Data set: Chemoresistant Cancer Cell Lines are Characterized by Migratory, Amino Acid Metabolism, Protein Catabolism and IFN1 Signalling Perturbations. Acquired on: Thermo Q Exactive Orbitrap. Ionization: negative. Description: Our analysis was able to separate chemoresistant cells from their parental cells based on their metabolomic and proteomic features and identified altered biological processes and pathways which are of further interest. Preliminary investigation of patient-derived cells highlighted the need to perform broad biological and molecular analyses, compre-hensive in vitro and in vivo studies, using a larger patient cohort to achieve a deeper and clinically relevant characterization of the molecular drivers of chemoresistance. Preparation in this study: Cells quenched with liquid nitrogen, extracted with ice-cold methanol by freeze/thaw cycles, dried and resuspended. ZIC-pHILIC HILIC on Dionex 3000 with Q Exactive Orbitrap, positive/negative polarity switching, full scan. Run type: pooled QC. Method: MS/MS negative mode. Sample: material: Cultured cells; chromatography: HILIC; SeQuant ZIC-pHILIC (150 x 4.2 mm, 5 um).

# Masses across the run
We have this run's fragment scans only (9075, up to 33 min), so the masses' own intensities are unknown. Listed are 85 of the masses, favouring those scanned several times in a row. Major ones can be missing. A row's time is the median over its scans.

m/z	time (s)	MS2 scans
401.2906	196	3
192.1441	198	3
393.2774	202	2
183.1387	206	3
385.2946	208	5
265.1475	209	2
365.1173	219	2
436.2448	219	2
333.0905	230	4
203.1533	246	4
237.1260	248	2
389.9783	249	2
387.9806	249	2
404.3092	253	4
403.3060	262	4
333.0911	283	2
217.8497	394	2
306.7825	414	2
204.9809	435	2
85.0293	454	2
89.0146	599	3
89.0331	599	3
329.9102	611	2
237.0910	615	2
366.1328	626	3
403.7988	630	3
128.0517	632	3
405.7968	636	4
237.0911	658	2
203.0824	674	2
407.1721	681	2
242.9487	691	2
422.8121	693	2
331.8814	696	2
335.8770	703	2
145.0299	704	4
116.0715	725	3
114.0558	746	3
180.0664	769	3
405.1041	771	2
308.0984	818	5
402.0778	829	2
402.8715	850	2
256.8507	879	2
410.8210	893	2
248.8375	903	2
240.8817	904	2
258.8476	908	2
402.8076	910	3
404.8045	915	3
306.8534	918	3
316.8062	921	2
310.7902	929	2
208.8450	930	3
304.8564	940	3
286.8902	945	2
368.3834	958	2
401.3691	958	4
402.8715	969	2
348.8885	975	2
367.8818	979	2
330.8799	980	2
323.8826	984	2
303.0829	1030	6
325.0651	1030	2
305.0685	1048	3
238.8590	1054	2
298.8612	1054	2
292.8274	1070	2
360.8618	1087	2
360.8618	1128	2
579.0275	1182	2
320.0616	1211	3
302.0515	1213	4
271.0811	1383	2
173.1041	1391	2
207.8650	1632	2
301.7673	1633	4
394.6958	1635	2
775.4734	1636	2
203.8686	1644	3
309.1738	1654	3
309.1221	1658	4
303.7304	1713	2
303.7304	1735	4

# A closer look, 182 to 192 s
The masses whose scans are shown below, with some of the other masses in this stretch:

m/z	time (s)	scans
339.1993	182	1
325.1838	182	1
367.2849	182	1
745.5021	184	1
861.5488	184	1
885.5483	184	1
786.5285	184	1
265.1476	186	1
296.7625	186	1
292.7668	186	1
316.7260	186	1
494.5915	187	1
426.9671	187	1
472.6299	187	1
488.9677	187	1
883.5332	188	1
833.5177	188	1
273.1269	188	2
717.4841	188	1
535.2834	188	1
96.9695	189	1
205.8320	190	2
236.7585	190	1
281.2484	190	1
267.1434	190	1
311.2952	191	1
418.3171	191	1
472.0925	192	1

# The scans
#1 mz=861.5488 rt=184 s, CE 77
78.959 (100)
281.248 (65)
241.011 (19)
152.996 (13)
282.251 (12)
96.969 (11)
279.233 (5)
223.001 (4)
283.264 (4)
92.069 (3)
Peaks explained: 281.248 C18H33O2-, 279.233 C18H31O2-, 241.011 C6H10O8P-, 152.996 C3H6O5P-, 96.969 H2O4P-, 78.959 O3P-. Fragments are those of a phosphatidylinositol. Mass fits PI 18:1_18:1, C45H83O13P, as [M-H]-.

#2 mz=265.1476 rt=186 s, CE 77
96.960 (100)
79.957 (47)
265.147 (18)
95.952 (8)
[M-H]- of C12H26O4S; a weak lead is Dodecyl sulfate, CCCCCCCCCCCCOS(=O)(=O)O or something close to it. Likely class: Organic sulfuric acids and derivatives.

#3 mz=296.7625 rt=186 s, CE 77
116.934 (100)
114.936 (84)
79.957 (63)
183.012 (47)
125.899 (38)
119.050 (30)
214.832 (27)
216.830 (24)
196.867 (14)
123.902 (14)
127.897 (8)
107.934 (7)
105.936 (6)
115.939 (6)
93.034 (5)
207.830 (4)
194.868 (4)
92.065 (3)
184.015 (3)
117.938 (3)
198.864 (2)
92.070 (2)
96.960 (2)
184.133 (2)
Likely inorganic or metal-containing ion.

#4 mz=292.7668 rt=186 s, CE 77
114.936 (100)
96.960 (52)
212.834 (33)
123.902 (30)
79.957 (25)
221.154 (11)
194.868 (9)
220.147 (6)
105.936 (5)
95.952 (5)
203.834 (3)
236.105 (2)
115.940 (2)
Likely inorganic or metal-containing ion.

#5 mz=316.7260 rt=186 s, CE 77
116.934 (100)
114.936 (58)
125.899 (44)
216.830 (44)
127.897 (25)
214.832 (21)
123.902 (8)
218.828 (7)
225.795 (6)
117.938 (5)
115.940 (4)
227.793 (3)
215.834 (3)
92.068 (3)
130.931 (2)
Likely inorganic or metal-containing ion.

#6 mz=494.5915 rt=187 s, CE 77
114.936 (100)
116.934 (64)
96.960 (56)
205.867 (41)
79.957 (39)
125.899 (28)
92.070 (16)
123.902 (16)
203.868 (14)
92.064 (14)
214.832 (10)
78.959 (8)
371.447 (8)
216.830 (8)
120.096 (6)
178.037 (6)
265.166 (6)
Likely inorganic or metal-containing ion.

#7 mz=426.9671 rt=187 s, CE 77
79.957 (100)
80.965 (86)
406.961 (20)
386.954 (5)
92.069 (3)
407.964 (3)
Likely inorganic or metal-containing ion.

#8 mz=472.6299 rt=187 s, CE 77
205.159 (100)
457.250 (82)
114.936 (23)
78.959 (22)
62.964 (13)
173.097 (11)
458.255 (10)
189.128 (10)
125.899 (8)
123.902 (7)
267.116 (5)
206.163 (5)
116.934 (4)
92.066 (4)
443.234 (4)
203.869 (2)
Likely inorganic or metal-containing ion. The spectrum may be mixed.

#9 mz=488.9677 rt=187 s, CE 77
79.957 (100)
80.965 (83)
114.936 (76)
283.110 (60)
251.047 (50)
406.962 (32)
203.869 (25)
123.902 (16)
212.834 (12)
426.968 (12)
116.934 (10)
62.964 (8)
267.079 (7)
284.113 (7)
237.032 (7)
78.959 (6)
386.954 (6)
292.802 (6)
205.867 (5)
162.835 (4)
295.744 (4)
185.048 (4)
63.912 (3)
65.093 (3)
Likely inorganic or metal-containing ion. The spectrum may be mixed.

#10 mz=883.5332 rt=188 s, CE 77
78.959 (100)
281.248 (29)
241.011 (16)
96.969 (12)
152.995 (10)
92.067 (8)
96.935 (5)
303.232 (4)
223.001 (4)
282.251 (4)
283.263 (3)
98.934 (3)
Elutes with scan 1, and the two masses fit one molecule, C45H83O13P, as [M-H]- there and [M+Na-2H]- here. Going by this scan only: Assigned ions: 281.248 C18H33O2-, 241.011 C6H10O8P-, 78.959 O3P-. Fragments are those of a phosphatidylinositol. Mass fits PI 18:1_20:4, C47H81O13P, as [M-H]-. Chain lengths come from the fragments; sn-positions and double-bond positions are open.

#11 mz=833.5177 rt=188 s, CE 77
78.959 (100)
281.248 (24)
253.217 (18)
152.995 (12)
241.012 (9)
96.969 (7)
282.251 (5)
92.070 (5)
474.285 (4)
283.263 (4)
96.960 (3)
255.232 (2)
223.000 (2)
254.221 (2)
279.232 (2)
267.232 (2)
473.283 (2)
Fragments: 281.248 C18H33O2-, 253.217 C16H29O2-, 78.959 O3P-. Fragments are those of a phosphatidylinositol. Mass fits PI 16:1_18:1, C43H79O13P, as [M-H]-. Double-bond positions are not determined.

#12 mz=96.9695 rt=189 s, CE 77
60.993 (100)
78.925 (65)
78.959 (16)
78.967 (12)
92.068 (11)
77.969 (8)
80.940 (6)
Losses from the precursor: H2O to 78.959, HCl to 60.993.

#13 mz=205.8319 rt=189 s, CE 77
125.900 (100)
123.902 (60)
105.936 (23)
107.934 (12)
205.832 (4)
Likely inorganic or metal-containing ion.

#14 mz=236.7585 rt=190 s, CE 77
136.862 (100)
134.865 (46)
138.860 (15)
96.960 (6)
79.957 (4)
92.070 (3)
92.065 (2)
Likely inorganic or metal-containing ion.

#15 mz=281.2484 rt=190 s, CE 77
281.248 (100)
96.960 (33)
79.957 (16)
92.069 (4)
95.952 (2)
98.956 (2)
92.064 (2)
Composition C18H33O2-; not identified further. May be an in-source fragment.

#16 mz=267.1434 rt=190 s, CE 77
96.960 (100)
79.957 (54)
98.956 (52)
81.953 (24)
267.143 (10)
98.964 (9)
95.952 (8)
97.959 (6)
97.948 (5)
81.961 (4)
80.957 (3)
Likely inorganic or metal-containing ion.

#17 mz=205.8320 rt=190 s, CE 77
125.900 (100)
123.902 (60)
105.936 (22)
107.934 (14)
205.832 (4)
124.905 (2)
Likely inorganic or metal-containing ion.

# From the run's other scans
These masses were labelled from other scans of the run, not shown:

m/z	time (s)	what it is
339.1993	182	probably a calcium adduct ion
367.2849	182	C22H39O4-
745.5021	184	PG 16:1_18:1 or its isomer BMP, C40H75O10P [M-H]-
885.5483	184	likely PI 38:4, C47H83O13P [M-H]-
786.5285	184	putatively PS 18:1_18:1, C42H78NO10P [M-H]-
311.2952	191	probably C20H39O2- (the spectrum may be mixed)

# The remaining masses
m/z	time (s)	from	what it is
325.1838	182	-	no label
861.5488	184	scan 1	PI 18:1_18:1, C45H83O13P [M-H]-
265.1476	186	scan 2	tentatively Dodecyl sulfate or an isomer, C12H26O4S [M-H]-, usually a lab contaminant
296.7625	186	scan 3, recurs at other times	probably an inorganic or metal-containing ion (perhaps background, or a peak's tail)
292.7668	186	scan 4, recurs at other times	probably an inorganic or metal-containing ion (perhaps background, or a peak's tail)
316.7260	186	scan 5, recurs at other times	probably an inorganic or metal-containing ion (perhaps background, or a peak's tail)
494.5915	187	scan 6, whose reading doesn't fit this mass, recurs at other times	no label (perhaps background, or a peak's tail)
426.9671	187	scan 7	probably an inorganic or metal-containing ion
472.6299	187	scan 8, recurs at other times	probably an inorganic or metal-containing ion (perhaps background, or a peak's tail)
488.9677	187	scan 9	probably an inorganic or metal-containing ion
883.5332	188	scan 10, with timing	PI 18:1_20:4, C47H81O13P [M-H]-, though it may just be [M+Na-2H]- of the molecule that gives 861.5488 (PI 18:1_18:1)
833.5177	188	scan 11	PI 16:1_18:1, C43H79O13P [M-H]-
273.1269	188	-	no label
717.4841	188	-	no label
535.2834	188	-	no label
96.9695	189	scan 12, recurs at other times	no label (perhaps background, or a peak's tail)
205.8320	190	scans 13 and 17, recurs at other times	probably an inorganic or metal-containing ion (perhaps background, or a peak's tail)
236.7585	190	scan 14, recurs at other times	probably an inorganic or metal-containing ion (perhaps background, or a peak's tail)
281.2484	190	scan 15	probably C18H33O2-
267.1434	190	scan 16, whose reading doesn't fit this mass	no label
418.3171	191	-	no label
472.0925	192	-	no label